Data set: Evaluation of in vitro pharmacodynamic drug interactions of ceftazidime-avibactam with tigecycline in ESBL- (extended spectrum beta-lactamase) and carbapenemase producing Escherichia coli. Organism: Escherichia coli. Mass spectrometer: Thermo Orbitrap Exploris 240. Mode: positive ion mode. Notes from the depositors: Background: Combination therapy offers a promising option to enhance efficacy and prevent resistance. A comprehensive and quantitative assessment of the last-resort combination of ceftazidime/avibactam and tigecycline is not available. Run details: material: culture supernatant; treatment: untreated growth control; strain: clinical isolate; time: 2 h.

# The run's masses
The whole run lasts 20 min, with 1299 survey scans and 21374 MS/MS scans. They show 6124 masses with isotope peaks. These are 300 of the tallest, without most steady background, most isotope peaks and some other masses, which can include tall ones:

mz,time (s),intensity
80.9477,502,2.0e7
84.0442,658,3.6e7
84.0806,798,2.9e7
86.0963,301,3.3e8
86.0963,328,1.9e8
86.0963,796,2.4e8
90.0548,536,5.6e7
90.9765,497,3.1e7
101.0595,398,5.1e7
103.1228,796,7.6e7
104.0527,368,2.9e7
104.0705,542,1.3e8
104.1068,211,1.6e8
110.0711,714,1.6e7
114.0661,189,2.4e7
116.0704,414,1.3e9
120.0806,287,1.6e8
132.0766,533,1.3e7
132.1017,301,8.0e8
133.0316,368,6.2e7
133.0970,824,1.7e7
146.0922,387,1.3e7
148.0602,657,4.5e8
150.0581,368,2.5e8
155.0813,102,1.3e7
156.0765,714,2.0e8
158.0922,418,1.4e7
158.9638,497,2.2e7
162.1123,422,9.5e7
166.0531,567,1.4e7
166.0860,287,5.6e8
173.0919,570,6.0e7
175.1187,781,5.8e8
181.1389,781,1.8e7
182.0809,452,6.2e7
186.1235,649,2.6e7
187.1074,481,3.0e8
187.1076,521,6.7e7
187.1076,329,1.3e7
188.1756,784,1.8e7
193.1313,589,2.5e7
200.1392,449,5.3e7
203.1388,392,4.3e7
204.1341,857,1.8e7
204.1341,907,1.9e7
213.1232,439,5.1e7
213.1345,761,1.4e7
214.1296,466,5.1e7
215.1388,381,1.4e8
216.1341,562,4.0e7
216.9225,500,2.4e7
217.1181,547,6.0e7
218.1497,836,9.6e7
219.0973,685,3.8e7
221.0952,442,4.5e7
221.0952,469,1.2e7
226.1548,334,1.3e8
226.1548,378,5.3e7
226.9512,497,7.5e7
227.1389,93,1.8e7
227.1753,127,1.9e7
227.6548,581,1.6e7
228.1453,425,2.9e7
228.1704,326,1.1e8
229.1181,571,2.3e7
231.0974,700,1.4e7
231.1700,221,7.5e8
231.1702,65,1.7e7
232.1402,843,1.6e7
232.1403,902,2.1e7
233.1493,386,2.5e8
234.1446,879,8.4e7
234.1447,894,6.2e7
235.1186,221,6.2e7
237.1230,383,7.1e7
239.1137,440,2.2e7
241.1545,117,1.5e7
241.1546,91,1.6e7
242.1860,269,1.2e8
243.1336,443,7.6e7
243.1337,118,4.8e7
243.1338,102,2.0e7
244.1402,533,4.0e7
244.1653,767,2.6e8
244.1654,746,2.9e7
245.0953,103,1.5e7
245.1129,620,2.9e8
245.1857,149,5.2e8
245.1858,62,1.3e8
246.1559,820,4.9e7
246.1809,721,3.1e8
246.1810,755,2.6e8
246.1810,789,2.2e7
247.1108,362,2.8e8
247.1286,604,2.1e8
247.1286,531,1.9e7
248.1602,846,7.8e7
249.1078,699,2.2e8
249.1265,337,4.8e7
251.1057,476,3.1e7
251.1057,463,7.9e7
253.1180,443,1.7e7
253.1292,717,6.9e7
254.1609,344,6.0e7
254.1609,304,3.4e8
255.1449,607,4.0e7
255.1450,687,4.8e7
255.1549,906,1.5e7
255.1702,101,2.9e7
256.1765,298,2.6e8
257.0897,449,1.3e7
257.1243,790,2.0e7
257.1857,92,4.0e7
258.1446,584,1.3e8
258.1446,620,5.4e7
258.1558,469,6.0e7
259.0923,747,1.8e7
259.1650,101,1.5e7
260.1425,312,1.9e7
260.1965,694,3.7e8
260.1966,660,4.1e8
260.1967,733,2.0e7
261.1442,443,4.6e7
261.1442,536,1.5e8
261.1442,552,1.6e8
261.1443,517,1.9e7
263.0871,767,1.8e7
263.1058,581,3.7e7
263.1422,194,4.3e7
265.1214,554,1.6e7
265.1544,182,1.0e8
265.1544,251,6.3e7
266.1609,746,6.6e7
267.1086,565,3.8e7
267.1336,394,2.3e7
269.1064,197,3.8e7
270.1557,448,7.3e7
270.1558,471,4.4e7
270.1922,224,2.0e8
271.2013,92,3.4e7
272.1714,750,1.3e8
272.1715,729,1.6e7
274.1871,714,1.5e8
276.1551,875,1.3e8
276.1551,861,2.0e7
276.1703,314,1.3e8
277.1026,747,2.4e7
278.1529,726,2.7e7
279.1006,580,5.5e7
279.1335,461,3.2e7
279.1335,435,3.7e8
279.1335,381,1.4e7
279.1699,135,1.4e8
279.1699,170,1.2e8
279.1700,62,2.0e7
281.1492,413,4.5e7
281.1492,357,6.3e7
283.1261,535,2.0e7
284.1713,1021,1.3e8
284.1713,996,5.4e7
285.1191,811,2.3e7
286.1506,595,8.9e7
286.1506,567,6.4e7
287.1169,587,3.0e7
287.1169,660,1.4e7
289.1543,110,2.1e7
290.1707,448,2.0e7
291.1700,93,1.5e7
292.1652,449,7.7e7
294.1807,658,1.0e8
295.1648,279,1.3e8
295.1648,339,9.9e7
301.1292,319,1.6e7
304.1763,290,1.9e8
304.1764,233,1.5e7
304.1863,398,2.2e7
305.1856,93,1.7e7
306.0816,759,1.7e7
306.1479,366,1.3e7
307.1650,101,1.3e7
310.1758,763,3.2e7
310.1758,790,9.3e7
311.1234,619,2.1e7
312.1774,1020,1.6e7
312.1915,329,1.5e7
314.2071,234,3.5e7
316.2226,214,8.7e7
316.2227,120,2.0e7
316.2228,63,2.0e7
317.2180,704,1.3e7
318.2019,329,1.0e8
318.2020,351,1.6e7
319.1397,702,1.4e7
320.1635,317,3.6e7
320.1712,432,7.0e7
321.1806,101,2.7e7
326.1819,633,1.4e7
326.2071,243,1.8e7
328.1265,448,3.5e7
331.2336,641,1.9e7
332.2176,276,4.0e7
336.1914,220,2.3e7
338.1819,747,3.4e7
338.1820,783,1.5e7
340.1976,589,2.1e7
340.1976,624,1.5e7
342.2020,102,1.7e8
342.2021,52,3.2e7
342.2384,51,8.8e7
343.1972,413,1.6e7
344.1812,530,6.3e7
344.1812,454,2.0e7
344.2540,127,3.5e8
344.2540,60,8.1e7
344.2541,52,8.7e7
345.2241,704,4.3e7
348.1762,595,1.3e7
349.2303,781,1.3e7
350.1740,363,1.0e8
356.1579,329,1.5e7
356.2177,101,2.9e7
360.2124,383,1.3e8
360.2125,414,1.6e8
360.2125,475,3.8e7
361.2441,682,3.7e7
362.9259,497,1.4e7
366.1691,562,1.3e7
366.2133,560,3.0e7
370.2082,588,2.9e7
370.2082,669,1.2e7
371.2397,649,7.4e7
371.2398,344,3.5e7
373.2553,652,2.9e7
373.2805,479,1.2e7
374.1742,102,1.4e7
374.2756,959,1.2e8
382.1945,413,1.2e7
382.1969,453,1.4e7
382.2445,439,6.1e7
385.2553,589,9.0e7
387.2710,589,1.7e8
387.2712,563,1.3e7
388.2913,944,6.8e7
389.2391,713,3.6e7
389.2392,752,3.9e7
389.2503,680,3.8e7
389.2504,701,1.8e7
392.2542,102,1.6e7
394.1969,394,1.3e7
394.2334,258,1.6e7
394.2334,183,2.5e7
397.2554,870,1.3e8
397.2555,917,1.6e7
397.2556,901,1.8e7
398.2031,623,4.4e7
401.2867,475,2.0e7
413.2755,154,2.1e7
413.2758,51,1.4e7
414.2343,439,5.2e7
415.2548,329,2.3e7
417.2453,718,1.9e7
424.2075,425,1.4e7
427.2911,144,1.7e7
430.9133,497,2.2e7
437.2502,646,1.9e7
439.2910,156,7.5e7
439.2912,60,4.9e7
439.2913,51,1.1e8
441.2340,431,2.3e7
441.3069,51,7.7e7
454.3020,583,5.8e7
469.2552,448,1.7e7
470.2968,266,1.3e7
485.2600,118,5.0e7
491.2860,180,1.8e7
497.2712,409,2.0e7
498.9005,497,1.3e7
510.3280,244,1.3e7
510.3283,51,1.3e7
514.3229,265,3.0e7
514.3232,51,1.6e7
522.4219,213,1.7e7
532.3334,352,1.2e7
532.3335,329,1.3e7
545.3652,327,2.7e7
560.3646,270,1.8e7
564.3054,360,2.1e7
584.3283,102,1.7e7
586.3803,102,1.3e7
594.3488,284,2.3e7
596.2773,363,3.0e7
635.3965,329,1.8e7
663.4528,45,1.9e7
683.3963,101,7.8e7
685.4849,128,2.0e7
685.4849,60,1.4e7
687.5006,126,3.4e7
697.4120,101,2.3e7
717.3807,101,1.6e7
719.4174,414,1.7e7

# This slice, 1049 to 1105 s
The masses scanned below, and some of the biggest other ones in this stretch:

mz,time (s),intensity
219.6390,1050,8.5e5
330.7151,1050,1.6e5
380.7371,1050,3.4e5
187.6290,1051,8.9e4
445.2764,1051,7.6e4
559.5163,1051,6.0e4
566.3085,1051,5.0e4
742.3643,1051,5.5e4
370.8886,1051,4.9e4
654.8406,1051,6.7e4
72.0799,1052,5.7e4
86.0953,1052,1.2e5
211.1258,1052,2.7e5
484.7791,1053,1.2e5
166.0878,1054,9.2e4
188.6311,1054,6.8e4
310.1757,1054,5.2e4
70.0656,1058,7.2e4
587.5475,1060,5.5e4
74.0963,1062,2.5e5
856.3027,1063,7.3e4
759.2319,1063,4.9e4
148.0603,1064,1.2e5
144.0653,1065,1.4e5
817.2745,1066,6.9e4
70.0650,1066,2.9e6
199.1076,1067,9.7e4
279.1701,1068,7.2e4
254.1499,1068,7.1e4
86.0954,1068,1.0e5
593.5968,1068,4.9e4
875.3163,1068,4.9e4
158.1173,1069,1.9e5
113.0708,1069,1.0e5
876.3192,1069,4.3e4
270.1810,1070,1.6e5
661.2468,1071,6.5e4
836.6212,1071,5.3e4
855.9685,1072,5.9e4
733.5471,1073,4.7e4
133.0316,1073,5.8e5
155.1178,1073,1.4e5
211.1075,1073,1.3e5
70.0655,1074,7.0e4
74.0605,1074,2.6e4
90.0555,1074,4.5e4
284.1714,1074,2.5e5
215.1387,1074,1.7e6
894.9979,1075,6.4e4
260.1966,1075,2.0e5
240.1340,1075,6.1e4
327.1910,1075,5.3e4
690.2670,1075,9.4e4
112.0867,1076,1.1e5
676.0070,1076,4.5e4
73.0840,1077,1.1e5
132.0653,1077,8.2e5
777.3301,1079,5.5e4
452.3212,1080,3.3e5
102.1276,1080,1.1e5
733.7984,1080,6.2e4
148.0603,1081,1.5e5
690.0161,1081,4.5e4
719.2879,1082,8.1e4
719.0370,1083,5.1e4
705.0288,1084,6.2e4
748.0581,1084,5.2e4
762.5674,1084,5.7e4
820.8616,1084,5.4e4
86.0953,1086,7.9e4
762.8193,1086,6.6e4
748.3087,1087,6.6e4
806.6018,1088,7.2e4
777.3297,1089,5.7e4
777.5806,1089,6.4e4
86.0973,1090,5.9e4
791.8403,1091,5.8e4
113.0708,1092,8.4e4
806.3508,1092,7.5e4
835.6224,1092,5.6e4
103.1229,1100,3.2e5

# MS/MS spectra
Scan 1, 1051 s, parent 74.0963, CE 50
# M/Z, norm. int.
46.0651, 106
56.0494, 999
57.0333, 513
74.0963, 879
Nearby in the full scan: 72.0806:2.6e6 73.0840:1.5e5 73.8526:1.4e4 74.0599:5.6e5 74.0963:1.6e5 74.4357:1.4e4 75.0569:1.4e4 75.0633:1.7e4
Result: Ion formula probably C4H12N+. The spectrum may be mixed.

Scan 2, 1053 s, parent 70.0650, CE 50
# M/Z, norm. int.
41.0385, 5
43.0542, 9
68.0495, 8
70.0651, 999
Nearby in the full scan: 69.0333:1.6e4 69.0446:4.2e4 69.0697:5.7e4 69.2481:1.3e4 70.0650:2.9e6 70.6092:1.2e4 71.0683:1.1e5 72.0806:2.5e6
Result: The ion is C4H8N+. (p = 0.99).
Fragment ions: 41.0385: C3H5+ (loss of CH3N); 43.0542: C3H7+ (loss of HCN); 70.0651: C4H8N+ (precursor)

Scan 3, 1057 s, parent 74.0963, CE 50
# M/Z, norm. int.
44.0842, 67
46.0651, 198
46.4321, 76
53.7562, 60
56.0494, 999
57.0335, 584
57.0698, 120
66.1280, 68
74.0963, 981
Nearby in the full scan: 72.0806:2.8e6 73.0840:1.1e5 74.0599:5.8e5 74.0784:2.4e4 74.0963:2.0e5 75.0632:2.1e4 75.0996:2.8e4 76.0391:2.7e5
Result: Ion C4H12N+, likely [M+H]+ of C4H11N; structure open. The spectrum may be mixed.

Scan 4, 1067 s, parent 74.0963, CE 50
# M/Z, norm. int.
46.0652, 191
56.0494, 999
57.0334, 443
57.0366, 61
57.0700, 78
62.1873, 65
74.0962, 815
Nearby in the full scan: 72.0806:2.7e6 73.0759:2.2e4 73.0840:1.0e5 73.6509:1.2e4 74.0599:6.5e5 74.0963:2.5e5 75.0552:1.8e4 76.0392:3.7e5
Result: Ion C4H12N+, likely [M+H]+ of C4H11N; structure open. The spectrum may be mixed.

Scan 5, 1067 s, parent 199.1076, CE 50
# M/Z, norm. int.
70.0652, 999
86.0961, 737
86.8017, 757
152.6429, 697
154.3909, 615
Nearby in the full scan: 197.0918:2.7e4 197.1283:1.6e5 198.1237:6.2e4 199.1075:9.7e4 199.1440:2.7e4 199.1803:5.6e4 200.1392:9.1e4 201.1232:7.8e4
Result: The ion is C9H15N2O3+. Much of the strong signal is not assigned to this ion.

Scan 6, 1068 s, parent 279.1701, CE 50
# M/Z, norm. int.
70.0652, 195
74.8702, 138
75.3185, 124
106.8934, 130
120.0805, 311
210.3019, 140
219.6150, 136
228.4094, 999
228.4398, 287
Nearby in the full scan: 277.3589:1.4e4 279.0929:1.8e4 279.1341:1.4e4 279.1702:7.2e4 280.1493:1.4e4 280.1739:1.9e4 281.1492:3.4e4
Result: The ion is C15H23N2O3+. Much of the strong signal is not assigned to this ion.

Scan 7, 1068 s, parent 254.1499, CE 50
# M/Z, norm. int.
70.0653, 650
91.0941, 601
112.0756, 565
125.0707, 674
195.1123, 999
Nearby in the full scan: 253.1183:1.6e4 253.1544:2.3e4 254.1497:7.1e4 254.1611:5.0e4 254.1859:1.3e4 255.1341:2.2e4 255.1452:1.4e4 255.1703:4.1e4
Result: The ion is C12H20N3O3+. (p = 0.90). Likely class: Carboxylic acids and derivatives. This scan alone may not settle the call.
Fragment ions: 70.0653: C4H8N+ (loss of C8H12N2O3); 112.0756: C6H10NO+ (loss of C6H10N2O2); 125.0707: C6H9N2O+ (loss of C6H11NO2); 195.1123: C10H15N2O2+ (loss of C2H5NO)

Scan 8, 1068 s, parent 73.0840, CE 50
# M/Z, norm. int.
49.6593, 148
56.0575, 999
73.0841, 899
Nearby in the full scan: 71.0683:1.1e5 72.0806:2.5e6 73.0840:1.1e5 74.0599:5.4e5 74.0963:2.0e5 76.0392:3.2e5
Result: The ion is C4H10N+. What was isolated is the M+1 isotope of that ion.

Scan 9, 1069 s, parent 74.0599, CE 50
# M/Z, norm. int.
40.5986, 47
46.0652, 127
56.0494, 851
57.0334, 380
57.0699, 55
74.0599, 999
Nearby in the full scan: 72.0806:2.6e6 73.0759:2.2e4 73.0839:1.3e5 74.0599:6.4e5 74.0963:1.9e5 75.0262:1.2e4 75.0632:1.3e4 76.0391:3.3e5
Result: The ion is C3H8NO+. Possibly formed in the source. (p = 1.00).
Fragment ions: 46.0652: C2H8N+ (loss of CO); 56.0494: C3H6N+ (loss of H2O); 57.0334: C3H5O+ (loss of NH3); 74.0599: C3H8NO+ (precursor)

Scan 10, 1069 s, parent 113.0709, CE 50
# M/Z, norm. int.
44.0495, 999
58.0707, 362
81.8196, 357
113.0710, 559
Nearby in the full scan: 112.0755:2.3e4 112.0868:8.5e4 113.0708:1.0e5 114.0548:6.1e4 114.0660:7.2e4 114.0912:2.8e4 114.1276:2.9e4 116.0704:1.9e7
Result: Ion C5H9N2O+, likely [M+H]+ of C5H8N2O; structure open. This scan alone may not settle the call. (p = 0.80).
Fragment ions: 44.0495: C2H6N+ (loss of C3H3NO); 113.0710: C5H9N2O+ (precursor)
Ranked candidates for C5H8N2O [M+H]+: 2,4-dimethyl-1,2-dihydroimidazol-5-one, CC1=NC(C)NC1=O 0.21; 1,2-dimethylimidazol-4-ol, Cc1nc(O)cn1C 0.06; not listed 0.73

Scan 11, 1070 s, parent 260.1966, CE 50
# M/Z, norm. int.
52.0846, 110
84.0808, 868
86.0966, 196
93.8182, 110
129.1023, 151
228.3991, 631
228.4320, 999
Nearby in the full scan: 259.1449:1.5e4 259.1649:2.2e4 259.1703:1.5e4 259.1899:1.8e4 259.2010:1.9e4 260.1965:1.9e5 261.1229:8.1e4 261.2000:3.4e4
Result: Ion C12H26N3O3+, likely [M+H]+ of C12H25N3O3; structure open. Much of the strong signal is not assigned to this ion.

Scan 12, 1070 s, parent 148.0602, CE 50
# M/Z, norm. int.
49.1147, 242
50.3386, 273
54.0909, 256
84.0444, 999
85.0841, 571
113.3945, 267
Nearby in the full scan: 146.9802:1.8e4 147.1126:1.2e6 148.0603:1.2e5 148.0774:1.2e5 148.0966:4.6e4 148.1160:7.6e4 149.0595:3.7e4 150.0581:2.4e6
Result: Tentatively glutamic acid, NC(CCC(=O)O)C(=O)O (C5H9NO4, [M+H]+). Much of the strong signal is not assigned to this ion. The spectrum may be mixed.

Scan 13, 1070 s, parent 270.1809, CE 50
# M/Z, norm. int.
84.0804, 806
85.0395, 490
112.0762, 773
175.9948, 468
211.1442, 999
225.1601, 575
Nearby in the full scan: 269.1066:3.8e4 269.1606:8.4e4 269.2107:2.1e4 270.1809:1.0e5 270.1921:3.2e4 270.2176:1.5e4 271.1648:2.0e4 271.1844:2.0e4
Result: The ion is C13H24N3O3+. (p = 0.92). Likely class: Carboxylic acids and derivatives. This scan alone may not settle the call.
Fragment ions: 84.0804: C5H10N+ (loss of C8H14N2O3); 85.0395: C3H5N2O+ (loss of C10H19NO2); 112.0762: C6H10NO+ (loss of C7H14N2O2); 211.1442: C11H19N2O2+ (loss of C2H5NO); 225.1601: C12H21N2O2+ (loss of CH3NO)

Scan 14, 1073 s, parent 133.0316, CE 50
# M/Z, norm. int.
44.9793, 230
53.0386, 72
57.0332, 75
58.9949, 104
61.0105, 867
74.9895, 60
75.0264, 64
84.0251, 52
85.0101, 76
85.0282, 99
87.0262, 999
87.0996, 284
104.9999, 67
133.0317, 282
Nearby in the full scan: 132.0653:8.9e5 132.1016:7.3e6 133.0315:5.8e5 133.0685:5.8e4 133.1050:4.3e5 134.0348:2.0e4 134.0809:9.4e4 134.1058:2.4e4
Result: Ion C5H9O2S+, likely [M+H]+ of C5H8O2S; structure open. (p = 0.73).
Fragment ions: 44.9793: CHS+ (loss of C4H8O2); 53.0386: C4H5+ (loss of CH4O2S); 57.0332: C3H5O+ (loss of C2H4OS); 58.9949: C2H3S+ (loss of C3H6O2); 61.0105: C2H5S+ (loss of C3H4O2); 74.9895: C2H3OS+ (loss of C3H6O); 75.0264: C3H7S+ (loss of C2H2O2); 85.0101: C4H5S+ (loss of CH4O2); 85.0282: C4H5O2+ (loss of CH4S); 87.0262: C4H7S+ (loss of CH2O2); 104.9999: C3H5O2S+ (loss of C2H4); 133.0317: C5H9O2S+ (precursor)
Ranked candidates for C5H8O2S [M+H]+: 3-methylsulfanyloxolan-2-one, CSC1CCOC1=O 0.19; not listed 0.81

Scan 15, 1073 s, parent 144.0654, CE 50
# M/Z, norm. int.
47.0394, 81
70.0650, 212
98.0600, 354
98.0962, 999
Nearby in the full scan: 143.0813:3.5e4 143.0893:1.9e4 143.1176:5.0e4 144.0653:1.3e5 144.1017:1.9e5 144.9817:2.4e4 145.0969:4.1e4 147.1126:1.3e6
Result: Ion C6H10NO3+, likely [M+H]+ of C6H9NO3; structure open. Much of the strong signal is not assigned to this ion. The spectrum may be mixed.

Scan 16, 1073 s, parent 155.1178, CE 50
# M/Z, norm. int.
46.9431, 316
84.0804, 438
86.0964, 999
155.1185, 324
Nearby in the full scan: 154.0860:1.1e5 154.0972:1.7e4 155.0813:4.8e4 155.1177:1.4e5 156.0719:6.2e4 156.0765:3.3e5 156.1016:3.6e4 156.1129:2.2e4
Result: Ion C8H15N2O+, likely [M+H]+ of C8H14N2O; structure open. (p = 0.83).
Fragment ions: 84.0804: C5H10N+ (loss of C3H5NO); 86.0964: C5H12N+ (loss of C3H3NO); 155.1185: C8H15N2O+ (precursor)

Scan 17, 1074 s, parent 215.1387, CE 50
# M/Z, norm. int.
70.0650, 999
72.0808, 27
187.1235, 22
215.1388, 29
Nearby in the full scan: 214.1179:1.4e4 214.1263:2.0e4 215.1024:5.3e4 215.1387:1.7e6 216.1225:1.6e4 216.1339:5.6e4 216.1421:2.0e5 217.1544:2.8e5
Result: [M+H]+ of C10H18N2O3; probably H-Pro-Val-OH, CC(C)C(NC(=O)C1CCCN1)C(=O)O or a near isomer. (p = 0.78). Likely class: Carboxylic acids and derivatives.
Fragment ions: 70.0650: C4H8N+ (loss of C6H11NO3); 215.1388: C10H19N2O3+ (precursor)

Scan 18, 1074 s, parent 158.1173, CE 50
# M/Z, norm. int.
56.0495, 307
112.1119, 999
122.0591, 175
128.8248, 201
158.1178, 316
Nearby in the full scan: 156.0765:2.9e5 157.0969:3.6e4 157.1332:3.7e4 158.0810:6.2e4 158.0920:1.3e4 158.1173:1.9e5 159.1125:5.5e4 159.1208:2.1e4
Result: Ion C8H16NO2+, likely [M+H]+ of C8H15NO2; structure open. (p = 0.79). Likely class: Carboxylic acids and derivatives.
Fragment ions: 56.0495: C3H6N+ (loss of C5H10O2); 112.1119: C7H14N+ (loss of CH2O2); 158.1178: C8H16NO2+ (precursor)

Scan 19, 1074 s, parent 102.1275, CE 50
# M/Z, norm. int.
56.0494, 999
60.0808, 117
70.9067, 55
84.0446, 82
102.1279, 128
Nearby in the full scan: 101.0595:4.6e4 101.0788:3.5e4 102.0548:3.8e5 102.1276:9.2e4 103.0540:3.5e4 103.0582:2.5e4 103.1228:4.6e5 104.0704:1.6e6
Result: Ion C6H16N+, likely [M+H]+ of C6H15N; structure open. The spectrum may be mixed.

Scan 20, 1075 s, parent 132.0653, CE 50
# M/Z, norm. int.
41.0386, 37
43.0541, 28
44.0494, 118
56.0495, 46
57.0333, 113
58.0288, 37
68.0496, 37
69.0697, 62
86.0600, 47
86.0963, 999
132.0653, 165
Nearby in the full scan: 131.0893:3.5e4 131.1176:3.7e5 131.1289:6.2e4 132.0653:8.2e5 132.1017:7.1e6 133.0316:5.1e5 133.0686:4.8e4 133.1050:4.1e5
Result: The ion is C5H10NO3+. Much of the strong signal is not assigned to this ion. The spectrum may be mixed.

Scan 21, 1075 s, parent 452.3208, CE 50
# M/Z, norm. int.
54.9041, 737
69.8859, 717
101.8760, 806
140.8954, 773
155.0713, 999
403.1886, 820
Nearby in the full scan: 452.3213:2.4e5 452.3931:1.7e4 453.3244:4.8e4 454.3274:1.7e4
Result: The ion is C22H46NO8+. This scan alone may not settle the call. Much of the strong signal is not assigned to this ion.

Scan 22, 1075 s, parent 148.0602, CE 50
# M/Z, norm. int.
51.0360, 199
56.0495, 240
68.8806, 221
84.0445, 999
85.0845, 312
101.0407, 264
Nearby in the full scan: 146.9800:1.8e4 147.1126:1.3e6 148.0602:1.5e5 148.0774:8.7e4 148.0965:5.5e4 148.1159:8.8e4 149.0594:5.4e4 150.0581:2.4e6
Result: Ion C5H10NO4+, likely [M+H]+ of C5H9NO4; structure open. (p = 0.78) Likely class: Carboxylic acids and derivatives. This scan alone may not settle the call. The spectrum may be mixed.
Fragment ions: 56.0495: C3H6N+ (loss of C2H4O4); 84.0445: C4H6NO+ (loss of CH2O2 + H2O)
Ranked candidates for C5H9NO4 [M+H]+: glutamic acid, NC(CCC(=O)O)C(=O)O 0.44; 4-Hydroxyglutamate semialdehyde, NC(CC(O)C=O)C(=O)O 0.06; not listed 0.50

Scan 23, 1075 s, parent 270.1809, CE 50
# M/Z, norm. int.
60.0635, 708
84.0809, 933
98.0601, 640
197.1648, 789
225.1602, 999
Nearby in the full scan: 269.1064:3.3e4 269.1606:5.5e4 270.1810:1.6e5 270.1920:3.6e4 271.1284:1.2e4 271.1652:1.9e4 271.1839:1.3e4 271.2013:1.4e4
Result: Ion formula probably C13H24N3O3+. (p = 0.51).
Fragment ions: 84.0809: C5H10N+ (loss of C8H14N2O3); 98.0601: C5H8NO+ (loss of C8H16N2O2); 197.1648: C11H21N2O+ (loss of C2H3NO2); 225.1602: C12H21N2O2+ (loss of CH3NO)

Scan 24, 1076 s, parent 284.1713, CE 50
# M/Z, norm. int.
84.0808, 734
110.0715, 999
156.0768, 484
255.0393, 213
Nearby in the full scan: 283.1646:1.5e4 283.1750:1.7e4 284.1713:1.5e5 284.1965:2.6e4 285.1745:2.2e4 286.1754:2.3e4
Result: [M+H]+ of C12H21N5O3; probably lysylhistidine, NCCCCC(N)C(=O)NC(Cc1cnc[nH]1)C(=O)O or a near isomer. (p = 0.71).
Fragment ions: 84.0808: C5H10N+; 110.0715: C5H8N3+ (loss of C7H14N2O3); 156.0768: C6H10N3O2+ (loss of C6H12N2O)

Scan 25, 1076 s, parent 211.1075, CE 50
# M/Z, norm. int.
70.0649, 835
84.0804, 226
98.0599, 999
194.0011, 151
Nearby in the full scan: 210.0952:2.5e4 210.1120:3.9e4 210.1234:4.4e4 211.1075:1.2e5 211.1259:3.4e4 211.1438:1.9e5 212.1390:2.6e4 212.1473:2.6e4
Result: Ion C10H15N2O3+, likely [M+H]+ of C10H14N2O3; structure open. (p = 0.81) The spectrum may be mixed.
Fragment ions: 70.0649: C4H8N+ (loss of C6H7NO3); 84.0804: C5H10N+ (loss of C5H5NO3); 98.0599: C5H8NO+ (loss of C5H7NO2)

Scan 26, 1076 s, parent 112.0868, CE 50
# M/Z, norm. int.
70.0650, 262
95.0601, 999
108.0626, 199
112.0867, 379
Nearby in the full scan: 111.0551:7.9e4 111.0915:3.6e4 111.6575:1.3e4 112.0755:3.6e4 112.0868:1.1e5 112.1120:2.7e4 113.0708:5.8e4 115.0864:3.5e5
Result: Ion C5H10N3+, likely [M+H]+ of C5H9N3; structure open. (p = 0.83).
Fragment ions: 70.0650: C4H8N+ (loss of CH2N2); 95.0601: C5H7N2+ (loss of NH3); 112.0867: C5H10N3+ (precursor)
Ranked candidates for C5H9N3 [M+H]+: Betazole, NCCc1ccn[nH]1 0.34; not listed 0.66

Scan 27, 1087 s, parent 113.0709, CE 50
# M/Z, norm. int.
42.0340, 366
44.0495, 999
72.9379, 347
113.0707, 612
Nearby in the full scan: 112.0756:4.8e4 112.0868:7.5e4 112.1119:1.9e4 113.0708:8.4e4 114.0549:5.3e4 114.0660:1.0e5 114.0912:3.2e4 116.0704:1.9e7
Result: The ion is C5H9N2O+. (p = 0.96).
Fragment ions: 42.0340: C2H4N+ (loss of C3H5NO); 44.0495: C2H6N+ (loss of C3H3NO); 113.0707: C5H9N2O+ (precursor)

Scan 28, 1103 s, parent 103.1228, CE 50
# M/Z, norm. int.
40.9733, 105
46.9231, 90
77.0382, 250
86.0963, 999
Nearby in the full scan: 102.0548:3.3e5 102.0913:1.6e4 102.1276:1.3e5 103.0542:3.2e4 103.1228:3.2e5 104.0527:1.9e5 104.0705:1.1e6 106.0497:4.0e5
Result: Ion C5H15N2+, likely [M+H]+ of C5H14N2; structure open. (p = 0.91). Likely class: Organonitrogen compounds.
Fragment ions: 86.0963: C5H12N+ (loss of NH3)
Ranked candidates for C5H14N2 [M+H]+: Cadaverine, NCCCCCN 0.37; not listed 0.63

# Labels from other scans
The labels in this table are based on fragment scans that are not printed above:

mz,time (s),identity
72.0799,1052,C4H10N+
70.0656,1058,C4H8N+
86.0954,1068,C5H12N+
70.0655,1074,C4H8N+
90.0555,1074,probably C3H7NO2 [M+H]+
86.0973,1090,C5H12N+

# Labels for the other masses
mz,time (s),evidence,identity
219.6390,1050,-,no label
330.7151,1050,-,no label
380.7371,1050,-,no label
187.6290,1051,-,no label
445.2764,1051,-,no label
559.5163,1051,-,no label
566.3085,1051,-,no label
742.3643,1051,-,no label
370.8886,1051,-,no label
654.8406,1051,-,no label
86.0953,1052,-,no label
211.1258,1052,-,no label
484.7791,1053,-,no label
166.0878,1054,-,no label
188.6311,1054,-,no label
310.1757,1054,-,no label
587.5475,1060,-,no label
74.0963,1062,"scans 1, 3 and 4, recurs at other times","probably C4H11N [M+H]+ (the spectrum may be mixed) (perhaps background, or a peak's tail)"
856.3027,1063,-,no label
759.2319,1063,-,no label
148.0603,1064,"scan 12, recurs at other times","tentatively glutamic acid, C5H9NO4 [M+H]+ (the spectrum may be mixed) (perhaps background, or a peak's tail)"
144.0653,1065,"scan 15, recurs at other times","probably C6H9NO3 [M+H]+ (the spectrum may be mixed) (perhaps background, or a peak's tail)"
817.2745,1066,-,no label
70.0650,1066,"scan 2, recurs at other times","C4H8N+ (perhaps background, or a peak's tail)"
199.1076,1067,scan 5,probably C9H15N2O3+ (the spectrum may be mixed)
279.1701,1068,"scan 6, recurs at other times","probably C15H23N2O3+ (the spectrum may be mixed) (perhaps background, or a peak's tail)"
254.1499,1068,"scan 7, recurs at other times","probably C12H20N3O3+ (perhaps background, or a peak's tail)"
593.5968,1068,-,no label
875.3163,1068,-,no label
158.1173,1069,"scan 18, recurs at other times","probably C8H15NO2 [M+H]+ (perhaps background, or a peak's tail)"
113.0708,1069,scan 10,probably C5H8N2O [M+H]+
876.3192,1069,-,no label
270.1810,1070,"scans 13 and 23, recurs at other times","probably C13H24N3O3+ (perhaps background, or a peak's tail)"
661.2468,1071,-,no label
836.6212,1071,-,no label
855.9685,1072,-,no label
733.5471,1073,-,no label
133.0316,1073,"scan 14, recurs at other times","probably C5H8O2S [M+H]+ (perhaps background, or a peak's tail)"
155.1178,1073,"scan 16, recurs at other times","probably C8H14N2O [M+H]+ (perhaps background, or a peak's tail)"
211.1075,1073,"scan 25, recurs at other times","probably C10H14N2O3 [M+H]+ (the spectrum may be mixed) (perhaps background, or a peak's tail)"
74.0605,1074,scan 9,C3H8NO+
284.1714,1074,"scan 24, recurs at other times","likely lysylhistidine or an isomer, C12H21N5O3 [M+H]+ (perhaps background, or a peak's tail)"
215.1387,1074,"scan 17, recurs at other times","likely H-Pro-Val-OH or an isomer, C10H18N2O3 [M+H]+ (perhaps background, or a peak's tail)"
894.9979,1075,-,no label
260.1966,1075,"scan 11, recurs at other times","probably C12H25N3O3 [M+H]+ (the spectrum may be mixed) (perhaps background, or a peak's tail)"
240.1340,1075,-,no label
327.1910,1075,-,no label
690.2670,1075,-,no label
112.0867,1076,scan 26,probably C5H9N3 [M+H]+
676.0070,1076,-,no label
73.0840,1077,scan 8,perhaps an isotope peak of C4H10N+
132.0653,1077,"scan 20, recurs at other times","probably C5H10NO3+ (the spectrum may be mixed) (perhaps background, or a peak's tail)"
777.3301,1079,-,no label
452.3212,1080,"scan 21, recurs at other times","probably C22H46NO8+ (the spectrum may be mixed) (perhaps background, or a peak's tail)"
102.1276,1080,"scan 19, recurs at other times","probably C6H15N [M+H]+ (the spectrum may be mixed) (perhaps background, or a peak's tail)"
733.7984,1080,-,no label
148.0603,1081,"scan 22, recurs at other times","probably C5H9NO4 [M+H]+ (the spectrum may be mixed) (perhaps background, or a peak's tail)"
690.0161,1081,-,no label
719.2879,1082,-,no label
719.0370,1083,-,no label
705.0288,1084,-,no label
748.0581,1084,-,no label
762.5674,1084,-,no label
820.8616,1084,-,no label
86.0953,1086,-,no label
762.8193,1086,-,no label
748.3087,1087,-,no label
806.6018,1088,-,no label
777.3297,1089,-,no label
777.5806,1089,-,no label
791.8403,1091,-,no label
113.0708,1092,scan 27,C5H9N2O+
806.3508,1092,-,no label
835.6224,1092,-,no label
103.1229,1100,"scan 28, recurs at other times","probably C5H14N2 [M+H]+ (perhaps background, or a peak's tail)"